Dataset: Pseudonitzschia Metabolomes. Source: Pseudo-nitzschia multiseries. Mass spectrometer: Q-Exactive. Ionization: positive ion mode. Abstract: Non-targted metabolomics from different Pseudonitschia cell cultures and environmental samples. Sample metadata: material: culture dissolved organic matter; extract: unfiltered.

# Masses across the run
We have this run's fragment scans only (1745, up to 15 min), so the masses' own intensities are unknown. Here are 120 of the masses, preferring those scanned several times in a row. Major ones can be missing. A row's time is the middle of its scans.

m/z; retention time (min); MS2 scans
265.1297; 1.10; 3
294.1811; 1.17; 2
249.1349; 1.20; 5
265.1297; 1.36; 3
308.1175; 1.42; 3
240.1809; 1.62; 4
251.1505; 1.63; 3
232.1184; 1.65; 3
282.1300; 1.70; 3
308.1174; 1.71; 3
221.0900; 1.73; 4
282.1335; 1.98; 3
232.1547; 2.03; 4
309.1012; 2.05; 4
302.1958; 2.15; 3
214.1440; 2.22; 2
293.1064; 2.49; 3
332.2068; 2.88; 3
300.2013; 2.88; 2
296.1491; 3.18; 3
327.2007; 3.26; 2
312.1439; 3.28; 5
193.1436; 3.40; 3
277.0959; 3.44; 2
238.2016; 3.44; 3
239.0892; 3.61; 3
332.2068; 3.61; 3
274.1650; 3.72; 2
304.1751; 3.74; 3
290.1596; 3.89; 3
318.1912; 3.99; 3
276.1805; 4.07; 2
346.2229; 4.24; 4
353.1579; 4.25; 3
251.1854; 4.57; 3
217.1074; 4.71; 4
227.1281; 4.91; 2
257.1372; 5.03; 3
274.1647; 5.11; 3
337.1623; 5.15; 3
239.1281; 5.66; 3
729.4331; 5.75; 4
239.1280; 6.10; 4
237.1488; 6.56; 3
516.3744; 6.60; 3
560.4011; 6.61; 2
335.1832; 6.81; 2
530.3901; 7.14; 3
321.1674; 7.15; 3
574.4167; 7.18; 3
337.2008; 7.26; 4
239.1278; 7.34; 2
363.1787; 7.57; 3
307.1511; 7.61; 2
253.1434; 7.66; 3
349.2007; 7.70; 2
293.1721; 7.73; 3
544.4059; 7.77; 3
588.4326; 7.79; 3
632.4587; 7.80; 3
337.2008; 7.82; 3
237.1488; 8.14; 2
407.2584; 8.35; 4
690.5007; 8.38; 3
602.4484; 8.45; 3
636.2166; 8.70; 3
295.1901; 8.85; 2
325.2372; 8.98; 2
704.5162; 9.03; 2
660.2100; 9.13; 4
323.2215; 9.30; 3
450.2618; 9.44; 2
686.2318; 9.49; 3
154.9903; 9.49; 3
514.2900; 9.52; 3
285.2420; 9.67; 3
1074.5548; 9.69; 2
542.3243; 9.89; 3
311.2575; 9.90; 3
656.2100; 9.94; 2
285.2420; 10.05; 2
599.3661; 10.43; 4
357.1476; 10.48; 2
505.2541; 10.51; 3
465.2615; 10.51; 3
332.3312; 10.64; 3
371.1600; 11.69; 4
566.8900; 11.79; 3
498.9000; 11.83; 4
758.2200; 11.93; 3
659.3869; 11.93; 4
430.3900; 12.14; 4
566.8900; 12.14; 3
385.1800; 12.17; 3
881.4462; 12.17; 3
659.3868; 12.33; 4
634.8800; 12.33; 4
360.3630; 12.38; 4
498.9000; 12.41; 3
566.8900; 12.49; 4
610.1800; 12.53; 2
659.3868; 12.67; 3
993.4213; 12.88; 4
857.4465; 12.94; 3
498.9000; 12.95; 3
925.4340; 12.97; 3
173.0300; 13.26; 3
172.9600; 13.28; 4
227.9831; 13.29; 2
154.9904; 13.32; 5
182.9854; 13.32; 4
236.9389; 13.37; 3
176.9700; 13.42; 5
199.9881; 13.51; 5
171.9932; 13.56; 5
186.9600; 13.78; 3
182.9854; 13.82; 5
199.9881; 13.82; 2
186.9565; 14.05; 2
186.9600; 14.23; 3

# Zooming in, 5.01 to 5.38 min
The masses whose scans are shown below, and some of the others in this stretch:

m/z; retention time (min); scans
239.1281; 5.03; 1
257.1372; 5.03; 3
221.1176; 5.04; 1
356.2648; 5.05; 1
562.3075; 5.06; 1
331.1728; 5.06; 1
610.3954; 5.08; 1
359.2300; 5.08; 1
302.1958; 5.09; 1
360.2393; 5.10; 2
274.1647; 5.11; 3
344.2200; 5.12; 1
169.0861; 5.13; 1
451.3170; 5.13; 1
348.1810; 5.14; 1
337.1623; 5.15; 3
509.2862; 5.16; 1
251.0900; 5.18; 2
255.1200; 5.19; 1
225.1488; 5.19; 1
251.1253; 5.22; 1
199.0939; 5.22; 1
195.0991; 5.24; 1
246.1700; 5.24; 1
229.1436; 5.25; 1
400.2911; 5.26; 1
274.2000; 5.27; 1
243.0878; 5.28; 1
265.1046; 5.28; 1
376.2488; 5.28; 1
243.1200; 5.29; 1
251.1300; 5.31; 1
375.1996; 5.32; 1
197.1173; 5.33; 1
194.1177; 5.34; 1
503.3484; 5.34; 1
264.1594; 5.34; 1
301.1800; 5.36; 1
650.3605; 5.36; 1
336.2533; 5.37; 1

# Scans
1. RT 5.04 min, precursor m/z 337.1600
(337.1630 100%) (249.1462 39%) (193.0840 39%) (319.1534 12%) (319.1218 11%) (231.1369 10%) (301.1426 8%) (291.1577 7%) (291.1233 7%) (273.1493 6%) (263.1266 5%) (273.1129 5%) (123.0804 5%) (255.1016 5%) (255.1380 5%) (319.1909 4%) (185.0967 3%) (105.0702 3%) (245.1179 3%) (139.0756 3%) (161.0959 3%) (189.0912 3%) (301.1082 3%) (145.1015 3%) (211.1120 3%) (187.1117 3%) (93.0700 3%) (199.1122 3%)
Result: Reads as calcium adduct ion (CaC13H31NO4S+). This scan alone may not settle the call.

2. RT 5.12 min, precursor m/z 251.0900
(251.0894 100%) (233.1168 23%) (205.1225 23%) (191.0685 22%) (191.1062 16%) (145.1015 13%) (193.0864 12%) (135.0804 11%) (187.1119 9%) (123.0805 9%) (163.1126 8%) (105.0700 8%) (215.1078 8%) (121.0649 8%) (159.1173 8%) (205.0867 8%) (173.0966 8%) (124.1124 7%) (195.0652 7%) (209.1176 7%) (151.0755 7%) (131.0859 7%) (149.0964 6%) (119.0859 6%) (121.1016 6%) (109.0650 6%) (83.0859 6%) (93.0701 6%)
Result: C11H16NaO5+; most likely C11H16O5 as [M+Na]+. No structure assigned.
Peak assignments:
  83.0859 C6H11+
  93.0701 C7H9+
  105.0700 C8H9+
  109.0650 C7H9O+
  119.0859 C9H11+
  121.0649 C8H9O+
  121.1016 C9H13+
  123.0805 C8H11O+
  131.0859 C10H11+
  135.0804 C9H11O+
  149.0964 C10H13O+
  151.0755 C9H11O2+
  191.0685 C9H12NaO3+
  193.0864 C11H13O3+
  195.0652 C10H11O4+
  251.0894 C11H16NaO5+ precursor

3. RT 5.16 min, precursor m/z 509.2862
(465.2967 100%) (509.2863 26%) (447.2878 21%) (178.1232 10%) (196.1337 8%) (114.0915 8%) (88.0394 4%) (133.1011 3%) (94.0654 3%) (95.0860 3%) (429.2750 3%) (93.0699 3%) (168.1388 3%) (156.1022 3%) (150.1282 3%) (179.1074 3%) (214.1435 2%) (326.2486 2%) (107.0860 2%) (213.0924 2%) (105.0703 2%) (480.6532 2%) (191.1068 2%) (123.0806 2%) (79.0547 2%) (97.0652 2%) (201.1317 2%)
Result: Ion formula probably C26H41N2O8+.
Peak assignments:
  114.0915 C6H12NO+
  178.1232 C11H16NO+
  196.1337 C11H18NO2+
  447.2878 C25H39N2O5+
  465.2967 C25H41N2O6+
  509.2863 C26H41N2O8+ precursor

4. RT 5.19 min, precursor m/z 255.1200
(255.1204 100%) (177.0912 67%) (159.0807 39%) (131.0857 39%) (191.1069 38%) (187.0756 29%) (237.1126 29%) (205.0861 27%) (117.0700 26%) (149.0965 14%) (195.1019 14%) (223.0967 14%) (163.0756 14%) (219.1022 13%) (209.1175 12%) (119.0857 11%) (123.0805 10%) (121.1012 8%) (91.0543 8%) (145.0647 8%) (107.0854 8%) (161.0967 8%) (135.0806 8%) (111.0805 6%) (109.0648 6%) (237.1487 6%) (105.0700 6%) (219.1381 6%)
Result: C11H20NaO5+; most likely C11H20O5 as [M+Na]+. No structure assigned. This scan alone may not settle the call.
Peak assignments:
  91.0543 C7H7+
  105.0700 C8H9+
  107.0854 C8H11+
  109.0648 C7H9O+
  111.0805 C7H11O+
  117.0700 C9H9+
  119.0857 C9H11+
  121.1012 C9H13+
  123.0805 C8H11O+
  131.0857 C10H11+
  135.0806 C9H11O+
  145.0647 C10H9O+
  149.0965 C10H13O+
  159.0807 C11H11O+
  161.0967 C11H13O+
  163.0756 C10H11O2+
  177.0912 C11H13O2+
  195.1019 C11H15O3+
  255.1204 C11H20NaO5+ precursor

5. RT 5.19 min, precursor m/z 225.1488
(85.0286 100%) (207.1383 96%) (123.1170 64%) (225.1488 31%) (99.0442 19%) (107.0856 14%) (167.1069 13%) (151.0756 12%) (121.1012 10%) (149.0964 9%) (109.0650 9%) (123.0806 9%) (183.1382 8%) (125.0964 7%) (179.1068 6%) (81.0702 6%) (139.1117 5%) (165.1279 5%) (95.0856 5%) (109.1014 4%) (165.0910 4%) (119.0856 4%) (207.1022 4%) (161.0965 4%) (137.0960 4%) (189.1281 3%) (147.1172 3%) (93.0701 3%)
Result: The ion is C13H21O3+.
Peak assignments:
  81.0702 C6H9+
  85.0286 C4H5O2+
  95.0856 C7H11+
  99.0442 C5H7O2+
  107.0856 C8H11+
  109.0650 C7H9O+
  109.1014 C8H13+
  121.1012 C9H13+
  123.0806 C8H11O+
  123.1170 C9H15+
  125.0964 C8H13O+
  139.1117 C9H15O+
  149.0964 C10H13O+
  151.0756 C9H11O2+
  165.1279 C11H17O+
  167.1069 C10H15O2+
  179.1068 C11H15O2+
  183.1382 C11H19O2+
  207.1383 C13H19O2+
  225.1488 C13H21O3+ precursor

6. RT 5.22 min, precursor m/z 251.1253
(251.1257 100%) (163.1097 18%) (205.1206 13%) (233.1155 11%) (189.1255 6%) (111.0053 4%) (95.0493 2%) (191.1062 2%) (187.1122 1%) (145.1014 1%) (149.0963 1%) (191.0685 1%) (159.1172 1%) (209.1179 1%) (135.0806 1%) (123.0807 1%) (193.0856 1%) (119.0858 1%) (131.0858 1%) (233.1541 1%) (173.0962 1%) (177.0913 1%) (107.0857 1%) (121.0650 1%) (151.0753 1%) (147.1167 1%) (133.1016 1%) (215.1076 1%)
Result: C12H20NaO4+; most likely C12H20O4 as [M+Na]+. No structure assigned.
Peak assignments:
  95.0493 C6H7O+
  107.0857 C8H11+
  111.0053 C3H4NaO3+
  119.0858 C9H11+
  121.0650 C8H9O+
  123.0807 C8H11O+
  131.0858 C10H11+
  133.1016 C10H13+
  135.0806 C9H11O+
  145.1014 C11H13+
  147.1167 C11H15+
  149.0963 C10H13O+
  151.0753 C9H11O2+
  159.1172 C12H15+
  163.1097 C9H16NaO+
  173.0962 C12H13O+
  177.0913 C11H13O2+
  189.1255 C11H18NaO+
  191.0685 C9H12NaO3+
  191.1062 C12H15O2+
  205.1206 C11H18NaO2+
  209.1179 C12H17O3+
  233.1155 C12H18NaO3+
  251.1257 C12H20NaO4+ precursor

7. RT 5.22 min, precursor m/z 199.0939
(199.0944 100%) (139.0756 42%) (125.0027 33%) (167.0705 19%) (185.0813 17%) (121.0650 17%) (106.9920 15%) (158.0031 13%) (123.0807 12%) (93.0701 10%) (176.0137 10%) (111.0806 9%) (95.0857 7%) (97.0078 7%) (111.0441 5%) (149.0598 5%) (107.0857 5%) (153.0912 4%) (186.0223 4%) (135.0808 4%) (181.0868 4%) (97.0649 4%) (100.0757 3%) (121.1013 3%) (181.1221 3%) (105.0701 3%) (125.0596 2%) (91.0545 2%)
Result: The ion is C8H16NaO4+. Another ion of the same compound would help confirm this.

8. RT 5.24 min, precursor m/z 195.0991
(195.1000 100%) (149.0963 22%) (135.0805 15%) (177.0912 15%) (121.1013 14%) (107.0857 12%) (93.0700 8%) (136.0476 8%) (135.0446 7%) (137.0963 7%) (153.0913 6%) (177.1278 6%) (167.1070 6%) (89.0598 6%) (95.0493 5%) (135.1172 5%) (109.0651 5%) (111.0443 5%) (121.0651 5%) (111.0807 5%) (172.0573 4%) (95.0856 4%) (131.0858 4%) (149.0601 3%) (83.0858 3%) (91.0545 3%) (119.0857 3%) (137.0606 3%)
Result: Ion formula probably C9H16NaO3+.
Peak assignments:
  83.0858 C6H11+
  89.0598 C4H9O2+
  91.0545 C7H7+
  93.0700 C7H9+
  95.0493 C6H7O+
  95.0856 C7H11+
  107.0857 C8H11+
  109.0651 C7H9O+
  111.0443 C6H7O2+
  111.0807 C7H11O+
  119.0857 C9H11+
  121.0651 C8H9O+
  121.1013 C9H13+
  135.0805 C9H11O+
  137.0963 C9H13O+
  153.0913 C9H13O2+
  195.1000 C9H16NaO3+ precursor

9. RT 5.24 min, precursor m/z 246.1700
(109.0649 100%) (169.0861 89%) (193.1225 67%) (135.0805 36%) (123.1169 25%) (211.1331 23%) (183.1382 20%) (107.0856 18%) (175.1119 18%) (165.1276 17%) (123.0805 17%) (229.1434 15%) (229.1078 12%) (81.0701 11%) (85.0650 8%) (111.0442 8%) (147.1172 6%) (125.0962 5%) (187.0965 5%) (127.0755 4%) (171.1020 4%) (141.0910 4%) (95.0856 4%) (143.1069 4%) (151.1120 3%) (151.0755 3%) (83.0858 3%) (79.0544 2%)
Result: Comes out with scan 6, and together they fit one molecule, C12H20O4, as [M+Na]+ there and [M+NH4]+ here. That would make the ion C12H24NO4+.
Peak assignments:
  81.0701 C6H9+
  85.0650 C5H9O+
  107.0856 C8H11+
  109.0649 C7H9O+
  111.0442 C6H7O2+
  123.0805 C8H11O+
  123.1169 C9H15+
  125.0962 C8H13O+
  127.0755 C7H11O2+
  135.0805 C9H11O+
  141.0910 C8H13O2+
  147.1172 C11H15+
  165.1276 C11H17O+
  169.0861 C9H13O3+
  171.1020 C9H15O3+
  175.1119 C12H15O+
  183.1382 C11H19O2+
  187.0965 C9H15O4+
  193.1225 C12H17O2+
  211.1331 C12H19O3+
  229.1434 C12H21O4+

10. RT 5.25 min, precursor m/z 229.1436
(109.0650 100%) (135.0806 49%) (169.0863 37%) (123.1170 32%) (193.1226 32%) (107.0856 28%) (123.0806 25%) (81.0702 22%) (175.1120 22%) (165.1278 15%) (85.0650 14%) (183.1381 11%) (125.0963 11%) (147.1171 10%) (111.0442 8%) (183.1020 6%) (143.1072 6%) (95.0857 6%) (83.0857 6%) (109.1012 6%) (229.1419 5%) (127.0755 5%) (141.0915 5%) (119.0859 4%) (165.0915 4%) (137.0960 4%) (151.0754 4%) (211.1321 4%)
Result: Appears at about the same time as scan 6, and together they fit one molecule, C12H20O4, as [M+Na]+ there and [M+H]+ here. The ion is then C12H21O4+.
Peak assignments:
  81.0702 C6H9+
  83.0857 C6H11+
  85.0650 C5H9O+
  95.0857 C7H11+
  107.0856 C8H11+
  109.0650 C7H9O+
  109.1012 C8H13+
  111.0442 C6H7O2+
  123.0806 C8H11O+
  123.1170 C9H15+
  125.0963 C8H13O+
  127.0755 C7H11O2+
  135.0806 C9H11O+
  141.0915 C8H13O2+
  143.1072 C8H15O2+
  147.1171 C11H15+
  165.1278 C11H17O+
  169.0863 C9H13O3+
  175.1120 C12H15O+
  183.1020 C10H15O3+
  183.1381 C11H19O2+
  193.1226 C12H17O2+
  229.1419 C12H21O4+ precursor

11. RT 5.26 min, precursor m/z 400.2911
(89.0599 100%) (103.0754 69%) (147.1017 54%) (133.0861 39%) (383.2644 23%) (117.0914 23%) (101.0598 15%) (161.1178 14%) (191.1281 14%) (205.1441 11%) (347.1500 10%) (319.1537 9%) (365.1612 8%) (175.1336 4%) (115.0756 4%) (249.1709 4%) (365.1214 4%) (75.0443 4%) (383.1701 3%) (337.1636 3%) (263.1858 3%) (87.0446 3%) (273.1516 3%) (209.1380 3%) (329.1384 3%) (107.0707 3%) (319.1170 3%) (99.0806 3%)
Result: C18H42NO8+; most likely C18H38O8 as [M+NH4]+. No structure assigned. Class: Organooxygen compounds.
Peak assignments:
  89.0599 C4H9O2+
  101.0598 C5H9O2+
  103.0754 C5H11O2+
  115.0756 C6H11O2+
  117.0914 C6H13O2+
  133.0861 C6H13O3+
  147.1017 C7H15O3+
  161.1178 C8H17O3+
  175.1336 C9H19O3+
  191.1281 C9H19O4+
  205.1441 C10H21O4+
  383.2644 C18H39O8+

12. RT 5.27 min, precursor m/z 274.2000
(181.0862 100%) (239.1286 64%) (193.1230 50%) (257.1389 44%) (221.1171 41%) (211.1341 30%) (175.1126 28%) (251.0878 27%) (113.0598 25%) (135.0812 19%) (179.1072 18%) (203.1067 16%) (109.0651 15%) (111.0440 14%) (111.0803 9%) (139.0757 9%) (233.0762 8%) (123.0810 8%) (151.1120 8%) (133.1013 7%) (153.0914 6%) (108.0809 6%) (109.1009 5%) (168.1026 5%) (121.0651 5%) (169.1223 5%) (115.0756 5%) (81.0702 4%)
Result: C14H28NO4+; most likely C14H24O4 as [M+NH4]+. No structure assigned. Much of the strong signal is not assigned to this ion.

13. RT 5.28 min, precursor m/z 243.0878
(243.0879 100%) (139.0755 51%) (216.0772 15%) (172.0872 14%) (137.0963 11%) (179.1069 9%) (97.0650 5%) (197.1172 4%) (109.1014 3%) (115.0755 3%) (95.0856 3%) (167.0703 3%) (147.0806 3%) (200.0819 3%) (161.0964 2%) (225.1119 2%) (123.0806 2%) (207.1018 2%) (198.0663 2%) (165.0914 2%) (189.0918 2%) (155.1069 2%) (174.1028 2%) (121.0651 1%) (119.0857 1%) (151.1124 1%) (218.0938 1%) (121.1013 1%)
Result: The ion is C12H11N4O2+.

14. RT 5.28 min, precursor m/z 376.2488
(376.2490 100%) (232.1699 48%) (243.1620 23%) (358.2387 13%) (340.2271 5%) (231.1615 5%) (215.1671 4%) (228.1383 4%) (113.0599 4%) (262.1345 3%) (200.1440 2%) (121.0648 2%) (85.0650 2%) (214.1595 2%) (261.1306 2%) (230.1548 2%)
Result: The ion is C22H34NO4+.
Peak assignments:
  85.0650 C5H9O+
  113.0599 C6H9O2+
  121.0648 C8H9O+
  200.1440 C14H18N+
  228.1383 C15H18NO+
  232.1699 C15H22NO+
  243.1620 C16H21NO+•
  340.2271 C22H30NO2+
  358.2387 C22H32NO3+
  376.2490 C22H34NO4+ precursor

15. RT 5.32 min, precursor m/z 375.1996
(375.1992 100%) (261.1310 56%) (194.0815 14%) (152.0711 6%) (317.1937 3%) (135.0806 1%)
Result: C16H32NaO8+; most likely C16H32O8 as [M+Na]+. No structure assigned. This scan alone may not settle the call.
Peak assignments:
  261.1310 C10H22NaO6+
  317.1937 C14H30NaO6+
  375.1992 C16H32NaO8+ precursor
Chance of each structure for C16H32O8 [M+Na]+:
  CCCCOCCOCCOCCOCCOCCOCC(=O)O, p=19%
  O=C(O)CCCCCOCCOCCOCCOCCOCCO (in silico), p=4%
  not listed, p=77%

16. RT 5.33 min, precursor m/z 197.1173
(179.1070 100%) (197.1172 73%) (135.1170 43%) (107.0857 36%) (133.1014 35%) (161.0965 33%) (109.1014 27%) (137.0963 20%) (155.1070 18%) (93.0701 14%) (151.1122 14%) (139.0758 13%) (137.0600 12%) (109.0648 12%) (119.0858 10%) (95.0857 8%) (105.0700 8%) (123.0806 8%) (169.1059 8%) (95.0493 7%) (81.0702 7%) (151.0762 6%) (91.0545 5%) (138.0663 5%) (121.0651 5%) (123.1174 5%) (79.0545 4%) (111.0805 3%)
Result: [M+H]+, C11H16O3, CC1(C)CC(O)CC2(C)OC(=O)C=C12, Loliolide [level 2] Regioisomers cannot be ruled out by MS2. Belongs to Benzofurans.
Peak assignments:
  79.0545 C6H7+
  81.0702 C6H9+
  91.0545 C7H7+
  93.0701 C7H9+
  95.0493 C6H7O+
  95.0857 C7H11+
  105.0700 C8H9+
  107.0857 C8H11+
  109.0648 C7H9O+
  109.1014 C8H13+
  119.0858 C9H11+
  121.0651 C8H9O+
  123.0806 C8H11O+
  123.1174 C9H15+
  133.1014 C10H13+
  135.1170 C10H15+
  137.0600 C8H9O2+
  137.0963 C9H13O+
  151.0762 C9H11O2+
  151.1122 C10H15O+
  161.0965 C11H13O+
  179.1070 C11H15O2+
  197.1172 C11H17O3+ precursor

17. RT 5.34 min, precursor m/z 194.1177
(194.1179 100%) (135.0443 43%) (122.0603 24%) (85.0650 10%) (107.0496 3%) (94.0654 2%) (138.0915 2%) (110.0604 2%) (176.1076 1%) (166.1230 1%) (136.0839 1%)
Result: C11H16NO2+; most likely C11H15NO2 as [M+H]+. No structure assigned.
Peak assignments:
  85.0650 C5H9O+
  94.0654 C6H8N+
  107.0496 C7H7O+
  110.0604 C6H8NO+
  122.0603 C7H8NO+
  135.0443 C8H7O2+
  138.0915 C8H12NO+
  194.1179 C11H16NO2+ precursor
Chance of each structure for C11H15NO2 [M+H]+:
  CC(=O)CC(C)Nc1ccc(O)cc1, p=9%
  1-(4-aminophenoxy)pentan-3-one, CCC(=O)CCOc1ccc(N)cc1, p=3%
  not listed, p=88%

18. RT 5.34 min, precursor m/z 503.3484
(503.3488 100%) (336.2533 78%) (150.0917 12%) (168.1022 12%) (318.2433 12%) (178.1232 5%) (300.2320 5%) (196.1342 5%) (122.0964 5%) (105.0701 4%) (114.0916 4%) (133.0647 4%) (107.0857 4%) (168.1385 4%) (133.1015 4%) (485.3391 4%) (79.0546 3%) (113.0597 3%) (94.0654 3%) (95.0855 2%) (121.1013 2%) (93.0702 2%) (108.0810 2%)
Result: C29H47N2O5+; most likely C29H46N2O5 as [M+H]+. No structure assigned.
Peak assignments:
  79.0546 C6H7+
  105.0701 C8H9+
  107.0857 C8H11+
  113.0597 C6H9O2+
  114.0916 C6H12NO+
  122.0964 C8H12N+
  133.0647 C9H9O+
  133.1015 C10H13+
  150.0917 C9H12NO+
  168.1022 C9H14NO2+
  168.1385 C10H18NO+
  178.1232 C11H16NO+
  196.1342 C11H18NO2+
  300.2320 C20H30NO+
  318.2433 C20H32NO2+
  336.2533 C20H34NO3+
  485.3391 C29H45N2O4+
  503.3488 C29H47N2O5+ precursor

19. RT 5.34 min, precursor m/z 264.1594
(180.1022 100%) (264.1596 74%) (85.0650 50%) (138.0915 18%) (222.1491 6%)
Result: The ion is C15H22NO3+.
Peak assignments:
  85.0650 C5H9O+
  138.0915 C8H12NO+
  180.1022 C10H14NO2+
  222.1491 C13H20NO2+
  264.1596 C15H22NO3+ precursor

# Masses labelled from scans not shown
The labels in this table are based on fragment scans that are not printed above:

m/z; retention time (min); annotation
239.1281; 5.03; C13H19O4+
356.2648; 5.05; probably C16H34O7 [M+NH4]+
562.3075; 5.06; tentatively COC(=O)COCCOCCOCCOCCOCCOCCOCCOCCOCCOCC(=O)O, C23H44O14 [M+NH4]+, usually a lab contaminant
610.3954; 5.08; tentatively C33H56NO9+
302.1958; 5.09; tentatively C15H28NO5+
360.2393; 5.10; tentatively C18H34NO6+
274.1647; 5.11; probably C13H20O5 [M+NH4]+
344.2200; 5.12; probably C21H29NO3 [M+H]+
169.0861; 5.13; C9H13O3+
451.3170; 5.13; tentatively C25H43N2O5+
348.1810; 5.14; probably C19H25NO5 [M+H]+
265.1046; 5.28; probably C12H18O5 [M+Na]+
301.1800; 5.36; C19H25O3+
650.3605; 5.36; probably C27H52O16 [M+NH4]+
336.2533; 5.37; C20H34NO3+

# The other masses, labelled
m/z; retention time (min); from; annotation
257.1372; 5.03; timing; probably [M+H]+ of the molecule that gives 274.1647 (C13H20O5)
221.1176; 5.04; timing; probably [M+H-2H2O]+ of the molecule that gives 274.1647 (C13H20O5)
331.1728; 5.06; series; likely a PEG-type polymer or detergent, in a series 44.026 Da apart in neutral mass
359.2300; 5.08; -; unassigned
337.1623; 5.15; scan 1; probably a calcium adduct ion
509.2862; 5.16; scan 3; tentatively C26H41N2O8+
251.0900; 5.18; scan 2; probably C11H16O5 [M+Na]+
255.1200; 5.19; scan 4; probably C11H20O5 [M+Na]+
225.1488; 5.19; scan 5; C13H21O3+
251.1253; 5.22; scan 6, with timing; probably [M+Na]+ of the molecule that gives 229.1436 (C12H20O4)
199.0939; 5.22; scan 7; probably C8H16NaO4+, in a PEG-type series, so probably a contaminant
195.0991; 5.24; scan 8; tentatively C9H16NaO3+
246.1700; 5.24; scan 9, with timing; probably [M+NH4]+ of the molecule that gives 229.1436 (C12H20O4)
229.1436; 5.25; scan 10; probably C12H20O4 [M+H]+
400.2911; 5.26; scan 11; probably C18H38O8 [M+NH4]+
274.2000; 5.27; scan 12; probably C14H24O4 [M+NH4]+ (the spectrum may be mixed)
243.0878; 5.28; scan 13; probably C12H11N4O2+
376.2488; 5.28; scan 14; C22H34NO4+
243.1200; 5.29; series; likely a PEG-type polymer or detergent, in a series 44.026 Da apart in neutral mass
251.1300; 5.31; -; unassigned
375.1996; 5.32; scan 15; probably C16H32O8 [M+Na]+, in a PEG-type series, so probably a contaminant
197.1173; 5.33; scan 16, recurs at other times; putatively Loliolide, C11H16O3 [M+H]+ (perhaps background, or a peak's tail)
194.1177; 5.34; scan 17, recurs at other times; probably C11H15NO2 [M+H]+ (perhaps background, or a peak's tail)
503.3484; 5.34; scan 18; probably C29H46N2O5 [M+H]+
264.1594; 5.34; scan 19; C15H22NO3+

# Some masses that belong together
- At 5.11 min, 3 masses probably come from one molecule, C13H20O5: 274.1647 [M+NH4]+, 257.1372 [M+H]+ and 221.1176 [M+H-2H2O]+.
- At 5.25 min, 3 masses probably come from one molecule, C12H20O4: 229.1436 [M+H]+, 251.1253 [M+Na]+ and 246.1700 [M+NH4]+.